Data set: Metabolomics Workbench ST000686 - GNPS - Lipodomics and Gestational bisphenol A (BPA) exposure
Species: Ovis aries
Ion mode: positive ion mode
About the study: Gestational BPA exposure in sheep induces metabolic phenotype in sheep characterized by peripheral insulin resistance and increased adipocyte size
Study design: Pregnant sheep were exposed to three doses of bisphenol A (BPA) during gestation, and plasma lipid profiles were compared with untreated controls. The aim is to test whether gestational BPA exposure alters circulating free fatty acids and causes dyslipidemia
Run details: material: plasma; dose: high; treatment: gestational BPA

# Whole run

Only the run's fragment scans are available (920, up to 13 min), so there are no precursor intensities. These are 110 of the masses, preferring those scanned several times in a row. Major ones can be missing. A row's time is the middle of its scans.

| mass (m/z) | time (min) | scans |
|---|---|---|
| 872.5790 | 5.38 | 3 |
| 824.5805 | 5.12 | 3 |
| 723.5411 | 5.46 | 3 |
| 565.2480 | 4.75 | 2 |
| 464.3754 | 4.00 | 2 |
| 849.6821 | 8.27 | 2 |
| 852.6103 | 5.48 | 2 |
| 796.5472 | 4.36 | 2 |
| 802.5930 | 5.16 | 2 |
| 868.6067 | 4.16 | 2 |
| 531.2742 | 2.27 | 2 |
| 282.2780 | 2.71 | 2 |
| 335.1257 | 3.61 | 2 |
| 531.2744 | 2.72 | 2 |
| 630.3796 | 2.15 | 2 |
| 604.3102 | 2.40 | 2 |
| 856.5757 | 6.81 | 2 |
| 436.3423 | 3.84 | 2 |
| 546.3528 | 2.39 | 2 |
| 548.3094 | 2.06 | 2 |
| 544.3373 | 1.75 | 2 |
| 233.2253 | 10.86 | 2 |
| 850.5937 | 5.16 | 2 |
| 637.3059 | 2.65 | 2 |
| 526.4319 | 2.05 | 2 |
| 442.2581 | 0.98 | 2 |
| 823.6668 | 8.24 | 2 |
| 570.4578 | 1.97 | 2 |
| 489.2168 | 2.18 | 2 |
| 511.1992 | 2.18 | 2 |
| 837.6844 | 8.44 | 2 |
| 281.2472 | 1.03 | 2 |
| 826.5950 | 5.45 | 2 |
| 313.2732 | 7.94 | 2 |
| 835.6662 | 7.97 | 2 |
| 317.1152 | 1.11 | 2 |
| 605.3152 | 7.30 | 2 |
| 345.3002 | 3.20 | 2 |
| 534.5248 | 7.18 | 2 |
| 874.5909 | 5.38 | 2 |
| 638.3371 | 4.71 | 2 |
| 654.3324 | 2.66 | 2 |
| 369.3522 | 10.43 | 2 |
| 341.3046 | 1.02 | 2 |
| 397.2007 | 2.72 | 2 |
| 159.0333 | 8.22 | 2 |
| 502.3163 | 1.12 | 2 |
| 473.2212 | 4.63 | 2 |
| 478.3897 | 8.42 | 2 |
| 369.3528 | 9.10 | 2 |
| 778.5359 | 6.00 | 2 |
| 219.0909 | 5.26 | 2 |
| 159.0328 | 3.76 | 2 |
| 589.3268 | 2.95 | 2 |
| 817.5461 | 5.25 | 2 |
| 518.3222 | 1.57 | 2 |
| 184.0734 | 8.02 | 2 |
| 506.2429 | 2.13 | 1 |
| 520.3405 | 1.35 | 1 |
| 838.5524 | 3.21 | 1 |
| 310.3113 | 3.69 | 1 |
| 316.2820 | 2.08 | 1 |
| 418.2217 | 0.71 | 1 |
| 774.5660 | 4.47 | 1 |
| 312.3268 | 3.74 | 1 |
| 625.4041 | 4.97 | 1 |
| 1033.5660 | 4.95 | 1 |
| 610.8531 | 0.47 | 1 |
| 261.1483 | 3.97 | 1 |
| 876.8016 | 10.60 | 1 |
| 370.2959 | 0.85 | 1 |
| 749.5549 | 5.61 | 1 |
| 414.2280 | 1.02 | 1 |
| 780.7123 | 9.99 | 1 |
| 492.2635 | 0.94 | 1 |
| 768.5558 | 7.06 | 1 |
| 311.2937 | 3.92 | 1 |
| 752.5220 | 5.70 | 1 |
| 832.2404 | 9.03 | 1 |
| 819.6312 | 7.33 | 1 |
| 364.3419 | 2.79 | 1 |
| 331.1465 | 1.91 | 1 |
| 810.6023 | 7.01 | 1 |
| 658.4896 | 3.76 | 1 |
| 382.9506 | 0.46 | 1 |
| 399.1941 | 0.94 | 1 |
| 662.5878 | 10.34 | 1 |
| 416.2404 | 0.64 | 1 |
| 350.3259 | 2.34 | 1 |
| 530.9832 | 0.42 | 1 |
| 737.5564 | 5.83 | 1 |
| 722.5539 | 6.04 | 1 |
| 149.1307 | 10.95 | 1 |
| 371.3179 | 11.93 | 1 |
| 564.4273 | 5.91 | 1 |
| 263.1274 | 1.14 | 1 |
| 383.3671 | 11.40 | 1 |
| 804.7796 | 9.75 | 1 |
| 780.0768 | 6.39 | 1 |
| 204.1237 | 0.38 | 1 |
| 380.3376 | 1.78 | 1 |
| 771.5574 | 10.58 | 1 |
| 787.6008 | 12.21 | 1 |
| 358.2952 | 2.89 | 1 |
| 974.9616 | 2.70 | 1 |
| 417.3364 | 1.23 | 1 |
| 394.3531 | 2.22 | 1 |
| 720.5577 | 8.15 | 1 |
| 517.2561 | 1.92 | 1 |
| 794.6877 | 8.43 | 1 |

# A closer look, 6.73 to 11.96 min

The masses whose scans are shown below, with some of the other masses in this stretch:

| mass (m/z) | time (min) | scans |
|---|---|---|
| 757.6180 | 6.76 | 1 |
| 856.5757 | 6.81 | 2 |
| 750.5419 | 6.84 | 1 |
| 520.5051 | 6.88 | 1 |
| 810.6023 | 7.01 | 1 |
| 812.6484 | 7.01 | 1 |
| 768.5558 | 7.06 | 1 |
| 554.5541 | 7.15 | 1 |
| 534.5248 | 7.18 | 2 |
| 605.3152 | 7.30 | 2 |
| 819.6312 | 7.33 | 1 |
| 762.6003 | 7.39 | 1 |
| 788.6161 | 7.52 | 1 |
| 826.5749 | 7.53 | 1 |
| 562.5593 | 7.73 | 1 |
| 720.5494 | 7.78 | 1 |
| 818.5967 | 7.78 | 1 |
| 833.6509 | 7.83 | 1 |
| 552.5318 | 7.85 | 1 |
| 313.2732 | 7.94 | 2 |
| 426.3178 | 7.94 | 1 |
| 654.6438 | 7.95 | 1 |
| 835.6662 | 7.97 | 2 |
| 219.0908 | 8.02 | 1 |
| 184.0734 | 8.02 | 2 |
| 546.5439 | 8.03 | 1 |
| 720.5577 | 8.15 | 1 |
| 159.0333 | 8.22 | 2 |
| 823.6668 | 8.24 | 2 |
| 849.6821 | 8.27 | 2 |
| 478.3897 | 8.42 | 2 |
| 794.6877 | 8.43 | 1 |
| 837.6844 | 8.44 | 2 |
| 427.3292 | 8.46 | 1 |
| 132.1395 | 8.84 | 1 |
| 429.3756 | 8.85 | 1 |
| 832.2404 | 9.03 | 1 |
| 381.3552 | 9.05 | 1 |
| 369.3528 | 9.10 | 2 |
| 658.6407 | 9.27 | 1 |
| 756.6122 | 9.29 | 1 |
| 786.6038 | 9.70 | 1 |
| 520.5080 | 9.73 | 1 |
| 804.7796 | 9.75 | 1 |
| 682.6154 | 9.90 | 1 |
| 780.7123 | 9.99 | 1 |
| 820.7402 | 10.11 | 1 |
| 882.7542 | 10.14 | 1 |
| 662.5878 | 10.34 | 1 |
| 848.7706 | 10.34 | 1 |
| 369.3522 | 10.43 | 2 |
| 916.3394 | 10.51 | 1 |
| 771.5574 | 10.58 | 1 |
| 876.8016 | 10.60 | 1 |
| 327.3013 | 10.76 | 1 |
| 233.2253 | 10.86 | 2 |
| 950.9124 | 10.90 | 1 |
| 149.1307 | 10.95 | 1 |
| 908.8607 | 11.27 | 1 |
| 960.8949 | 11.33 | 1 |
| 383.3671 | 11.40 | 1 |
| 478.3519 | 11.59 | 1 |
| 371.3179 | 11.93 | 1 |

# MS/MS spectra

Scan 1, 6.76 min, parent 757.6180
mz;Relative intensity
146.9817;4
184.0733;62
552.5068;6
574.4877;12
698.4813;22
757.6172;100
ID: Lipid SM 38:2;O2 (C43H85N2O6P, [M+H]+); chains and positions are not fixed.
Peaks:
  184.0733 = C5H15NO4P+
  757.6172 = C43H86N2O6P+ precursor

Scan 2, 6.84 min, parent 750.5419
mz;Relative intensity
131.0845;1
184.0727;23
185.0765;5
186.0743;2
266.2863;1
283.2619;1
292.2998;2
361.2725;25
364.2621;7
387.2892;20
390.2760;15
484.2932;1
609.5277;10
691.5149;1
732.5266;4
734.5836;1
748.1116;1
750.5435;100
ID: The ion is C43H77NO7P+. Likely class: Glycerophospholipids.
Peaks:
  131.0845 = C10H11+
  184.0727 = C5H15NO4P+
  283.2619 = C18H35O2+
  292.2998 = C20H38N+
  361.2725 = C23H37O3+
  387.2892 = C25H39O3+
  390.2760 = C20H41NO4P+
  609.5277 = C41H69O3+
  750.5435 = C43H77NO7P+ precursor

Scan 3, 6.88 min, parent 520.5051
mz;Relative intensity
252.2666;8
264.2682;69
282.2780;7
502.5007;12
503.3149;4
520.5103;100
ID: Likely formula C34H67NO3 ([M+H-H2O]+, ion C34H66NO2+). Likely class: Sphingolipids.
Peaks:
  264.2682 = C18H34N+
  282.2780 = C18H36NO+
  502.5007 = C34H64NO+ loss of H2O
  520.5103 = C34H66NO2+ precursor

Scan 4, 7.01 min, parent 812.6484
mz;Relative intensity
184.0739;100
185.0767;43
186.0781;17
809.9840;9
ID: The ion is best explained as C47H91NO7P+.
Peaks:
  184.0739 = C5H15NO4P+

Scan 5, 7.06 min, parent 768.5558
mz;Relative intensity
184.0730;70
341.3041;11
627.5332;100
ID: The ion is C43H79NO8P+. Likely class: Glycerophospholipids.
Peaks:
  184.0730 = C5H15NO4P+
  341.3041 = C21H41O3+
  627.5332 = C41H71O4+

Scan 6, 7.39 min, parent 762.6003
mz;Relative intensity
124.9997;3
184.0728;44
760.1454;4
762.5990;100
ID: Lipid: PC 34:0 (C42H84NO8P, [M+H]+). Only the total of carbons and double bonds is known.
Peaks:
  124.9997 = C2H6O4P+
  184.0728 = C5H15NO4P+
  762.5990 = C42H85NO8P+ precursor

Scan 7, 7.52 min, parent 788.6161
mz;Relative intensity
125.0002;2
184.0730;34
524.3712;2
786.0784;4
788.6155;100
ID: Lipid: PC 36:1 (C44H86NO8P, [M+H]+).
Peaks:
  125.0002 = C2H6O4P+
  184.0730 = C5H15NO4P+
  524.3712 = C26H55NO7P+
  788.6155 = C44H87NO8P+ precursor

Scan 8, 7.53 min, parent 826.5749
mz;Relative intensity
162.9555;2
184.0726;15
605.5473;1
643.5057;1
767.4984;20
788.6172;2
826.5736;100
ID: Comes out with scan 7, and together they fit one molecule, C44H86NO8P, as [M+H]+ there and [M+K]+ here. From this scan alone: Formula C44H86NO7PS ([M+Na]+), rings plus double bonds: 3. No structure assigned.
Peaks:
  767.4984 = C41H77NaO7PS+ loss of C3H9N
  826.5736 = C44H86NNaO7PS+ precursor

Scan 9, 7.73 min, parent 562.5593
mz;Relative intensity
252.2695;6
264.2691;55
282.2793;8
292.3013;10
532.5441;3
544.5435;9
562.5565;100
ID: Probably Cer 37:1;O2, C37H73NO3, as [M+H-H2O]+.
Peaks:
  252.2695 = C17H34N+
  264.2691 = C18H34N+
  282.2793 = C18H36NO+
  292.3013 = C20H38N+
  532.5441 = C36H70NO+ loss of CH2O
  544.5435 = C37H70NO+ loss of H2O
  562.5565 = C37H72NO2+ precursor

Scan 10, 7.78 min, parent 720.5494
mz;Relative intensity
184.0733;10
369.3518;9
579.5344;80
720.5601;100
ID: The ion is C39H79NO8P+. Likely class: Glycerophospholipids.
Peaks:
  184.0733 = C5H15NO4P+
  369.3518 = C27H45+
  579.5344 = C37H71O4+
  720.5601 = C39H79NO8P+ precursor

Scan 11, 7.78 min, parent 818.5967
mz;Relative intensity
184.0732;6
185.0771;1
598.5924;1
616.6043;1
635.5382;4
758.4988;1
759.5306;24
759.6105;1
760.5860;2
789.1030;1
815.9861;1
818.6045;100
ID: Likely formula C46H86NO7P ([M+Na]+, ion C46H86NNaO7P+). Likely class: Glycerophospholipids.
Peaks:
  759.5306 = C43H77NaO7P+ loss of C3H9N
  818.6045 = C46H86NNaO7P+ precursor

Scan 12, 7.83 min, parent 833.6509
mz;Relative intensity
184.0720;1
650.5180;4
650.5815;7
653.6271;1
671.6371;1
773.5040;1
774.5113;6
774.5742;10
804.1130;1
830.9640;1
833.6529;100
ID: Lipid SM 42:3;O2 (C47H91N2O6P, [M+Na]+); chains and positions are not fixed.

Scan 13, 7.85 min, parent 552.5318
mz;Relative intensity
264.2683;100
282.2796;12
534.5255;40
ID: Likely formula C35H69NO3 ([M+H]+, ion C35H70NO3+). Likely class: Sphingolipids.
Peaks:
  264.2683 = C18H34N+
  282.2796 = C18H36NO+
  534.5255 = C35H68NO2+ loss of H2O

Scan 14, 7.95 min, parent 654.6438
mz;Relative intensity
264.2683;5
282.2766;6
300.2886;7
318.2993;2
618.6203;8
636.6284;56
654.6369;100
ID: Tentatively the lipid Cer 41:0;O3 (C41H83NO4, [M+H]+).
Peaks:
  264.2683 = C18H34N+
  300.2886 = C18H38NO2+
  318.2993 = C18H40NO3+
  618.6203 = C41H80NO2+ loss of 2 H2O
  636.6284 = C41H82NO3+ loss of H2O
  654.6369 = C41H84NO4+ precursor

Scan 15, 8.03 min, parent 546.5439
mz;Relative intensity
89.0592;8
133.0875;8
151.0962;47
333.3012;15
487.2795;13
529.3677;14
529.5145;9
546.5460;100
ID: Mass differences fit NH3 to 529.5145. Small ions: 89.0592 C4H9O2+. Often a marker: 89.0592 (polyethylene glycol unit); isomers are possible. No confident formula. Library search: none.

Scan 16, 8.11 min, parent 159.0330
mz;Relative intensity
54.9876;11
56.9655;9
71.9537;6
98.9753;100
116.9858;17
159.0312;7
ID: Reads as inorganic or metal-containing ion.

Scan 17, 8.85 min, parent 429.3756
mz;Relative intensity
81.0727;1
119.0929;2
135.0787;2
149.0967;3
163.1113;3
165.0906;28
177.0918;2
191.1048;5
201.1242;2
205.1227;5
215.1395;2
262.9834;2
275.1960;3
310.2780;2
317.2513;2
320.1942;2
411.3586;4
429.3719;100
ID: The ion is C29H49O2+. This scan alone may not settle the call.
Peaks:
  149.0967 = C10H13O+
  163.1113 = C11H15O+
  165.0906 = C10H13O2+
  177.0918 = C11H13O2+
  205.1227 = C13H17O2+
  429.3719 = C29H49O2+ precursor

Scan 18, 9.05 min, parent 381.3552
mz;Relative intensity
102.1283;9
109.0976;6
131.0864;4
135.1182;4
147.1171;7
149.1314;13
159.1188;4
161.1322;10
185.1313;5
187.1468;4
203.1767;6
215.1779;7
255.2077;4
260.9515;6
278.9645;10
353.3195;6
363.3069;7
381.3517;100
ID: Small ions: 161.1322 C12H17+, 147.1171 C11H15+, 131.0864 C10H11+, 102.1283 C6H16N+. No confident formula. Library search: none.

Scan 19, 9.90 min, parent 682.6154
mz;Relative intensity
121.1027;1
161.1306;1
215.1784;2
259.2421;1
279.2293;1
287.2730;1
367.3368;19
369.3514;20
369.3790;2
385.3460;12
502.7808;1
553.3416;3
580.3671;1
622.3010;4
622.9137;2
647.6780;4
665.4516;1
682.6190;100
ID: Probably CE 18:2;O, C45H76O3, as [M+NH4]+.
Peaks:
  215.1784 = C16H23+
  259.2421 = C19H31+
  287.2730 = C21H35+
  367.3368 = C27H43+
  369.3514 = C27H45+
  385.3460 = C27H45O+
  682.6190 = C45H80NO3+ precursor

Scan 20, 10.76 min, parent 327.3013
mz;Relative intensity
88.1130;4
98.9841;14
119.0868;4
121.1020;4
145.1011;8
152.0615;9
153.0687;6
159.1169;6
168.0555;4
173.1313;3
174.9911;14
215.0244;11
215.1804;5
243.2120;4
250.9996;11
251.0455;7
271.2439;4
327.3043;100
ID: Small ions: 121.1020 C9H13+, 88.1130 C5H14N+. No confident formula. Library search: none.

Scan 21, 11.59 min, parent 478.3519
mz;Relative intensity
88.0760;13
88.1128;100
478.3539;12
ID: Formula candidates: C28H48NO5+ 0.57. Top candidate: [M+H]+ of C28H47NO5. If C28H48NO5+: assigned product ions: 88.1128 C5H14N+, 88.0760 C4H10NO+. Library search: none.

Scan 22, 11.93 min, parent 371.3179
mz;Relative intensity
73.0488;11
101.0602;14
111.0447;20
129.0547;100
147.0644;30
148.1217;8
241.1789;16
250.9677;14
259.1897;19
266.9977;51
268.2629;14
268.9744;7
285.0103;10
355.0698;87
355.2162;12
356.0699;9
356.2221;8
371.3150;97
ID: Likely formula C22H42O4 ([M+H]+, ion C22H43O4+). Likely class: Fatty Acyls.
Peaks:
  101.0602 = C5H9O2+
  111.0447 = C6H7O2+
  129.0547 = C6H9O3+
  147.0644 = C6H11O4+
  241.1789 = C14H25O3+
  259.1897 = C14H27O4+
  371.3150 = C22H43O4+ precursor

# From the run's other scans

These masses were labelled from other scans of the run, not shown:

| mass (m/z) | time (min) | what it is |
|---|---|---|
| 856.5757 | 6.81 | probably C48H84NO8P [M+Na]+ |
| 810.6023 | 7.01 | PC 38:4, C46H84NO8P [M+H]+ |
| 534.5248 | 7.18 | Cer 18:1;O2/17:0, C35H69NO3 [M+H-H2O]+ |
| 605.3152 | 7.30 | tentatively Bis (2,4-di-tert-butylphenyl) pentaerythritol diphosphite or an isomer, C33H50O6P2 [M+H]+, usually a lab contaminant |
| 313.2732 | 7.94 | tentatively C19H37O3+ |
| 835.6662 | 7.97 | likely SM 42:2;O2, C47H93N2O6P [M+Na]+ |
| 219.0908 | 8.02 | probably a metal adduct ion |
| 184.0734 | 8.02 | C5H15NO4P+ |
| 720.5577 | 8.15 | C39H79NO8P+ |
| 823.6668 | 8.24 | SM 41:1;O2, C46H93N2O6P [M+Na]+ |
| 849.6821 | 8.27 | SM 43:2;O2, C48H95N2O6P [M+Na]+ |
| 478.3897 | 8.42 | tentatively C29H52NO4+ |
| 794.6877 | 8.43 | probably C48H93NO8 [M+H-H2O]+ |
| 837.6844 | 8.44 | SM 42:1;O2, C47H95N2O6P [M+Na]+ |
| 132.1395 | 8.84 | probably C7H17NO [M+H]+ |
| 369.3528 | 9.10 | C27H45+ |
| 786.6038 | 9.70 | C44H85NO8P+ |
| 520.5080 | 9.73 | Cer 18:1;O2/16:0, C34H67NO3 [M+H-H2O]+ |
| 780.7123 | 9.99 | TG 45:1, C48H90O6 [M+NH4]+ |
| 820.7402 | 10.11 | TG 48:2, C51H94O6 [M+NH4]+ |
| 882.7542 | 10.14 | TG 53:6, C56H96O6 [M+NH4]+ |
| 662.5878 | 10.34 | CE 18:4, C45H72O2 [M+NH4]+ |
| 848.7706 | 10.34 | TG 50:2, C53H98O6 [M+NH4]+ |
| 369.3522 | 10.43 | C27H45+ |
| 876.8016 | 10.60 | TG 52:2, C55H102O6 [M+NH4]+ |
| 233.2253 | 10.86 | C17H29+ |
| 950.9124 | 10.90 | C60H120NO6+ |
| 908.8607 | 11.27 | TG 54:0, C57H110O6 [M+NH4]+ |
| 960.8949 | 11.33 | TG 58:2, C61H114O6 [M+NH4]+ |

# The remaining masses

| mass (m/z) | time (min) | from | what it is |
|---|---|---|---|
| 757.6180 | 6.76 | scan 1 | SM 38:2;O2, C43H85N2O6P [M+H]+ |
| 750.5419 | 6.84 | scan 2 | C43H77NO7P+ |
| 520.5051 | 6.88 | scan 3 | probably C34H67NO3 [M+H-H2O]+ |
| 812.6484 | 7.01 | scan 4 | C47H91NO7P+ |
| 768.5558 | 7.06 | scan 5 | C43H79NO8P+ |
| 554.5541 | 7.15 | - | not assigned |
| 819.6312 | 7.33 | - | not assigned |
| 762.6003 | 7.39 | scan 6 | PC 34:0, C42H84NO8P [M+H]+ |
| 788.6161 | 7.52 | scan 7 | PC 36:1, C44H86NO8P [M+H]+ |
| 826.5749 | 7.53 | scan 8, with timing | probably C44H86NO7PS [M+Na]+, though it may just be [M+K]+ of the molecule that gives 788.6161 (PC 36:1) |
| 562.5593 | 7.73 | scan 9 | likely Cer 37:1;O2, C37H73NO3 [M+H-H2O]+ |
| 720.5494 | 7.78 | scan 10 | C39H79NO8P+ |
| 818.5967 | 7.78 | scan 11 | probably C46H86NO7P [M+Na]+ |
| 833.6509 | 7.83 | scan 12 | likely SM 42:3;O2, C47H91N2O6P [M+Na]+ |
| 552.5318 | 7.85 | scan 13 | probably C35H69NO3 [M+H]+ |
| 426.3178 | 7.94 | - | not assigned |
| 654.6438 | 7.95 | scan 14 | tentatively Cer 41:0;O3, C41H83NO4 [M+H]+ |
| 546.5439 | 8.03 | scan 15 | not assigned |
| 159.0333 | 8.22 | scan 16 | probably an inorganic or metal-containing ion |
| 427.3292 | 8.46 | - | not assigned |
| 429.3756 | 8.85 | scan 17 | probably C29H49O2+ |
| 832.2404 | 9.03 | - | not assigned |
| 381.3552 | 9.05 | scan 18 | not assigned |
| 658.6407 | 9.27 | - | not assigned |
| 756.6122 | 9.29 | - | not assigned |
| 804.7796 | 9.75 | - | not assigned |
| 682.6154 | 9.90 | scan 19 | likely CE 18:2;O, C45H76O3 [M+NH4]+ |
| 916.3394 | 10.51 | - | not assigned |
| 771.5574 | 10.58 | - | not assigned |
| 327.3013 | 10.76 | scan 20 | not assigned |
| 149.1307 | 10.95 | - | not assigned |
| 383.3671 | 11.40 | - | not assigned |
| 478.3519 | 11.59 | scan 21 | not assigned |
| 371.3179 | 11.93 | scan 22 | probably C22H42O4 [M+H]+ |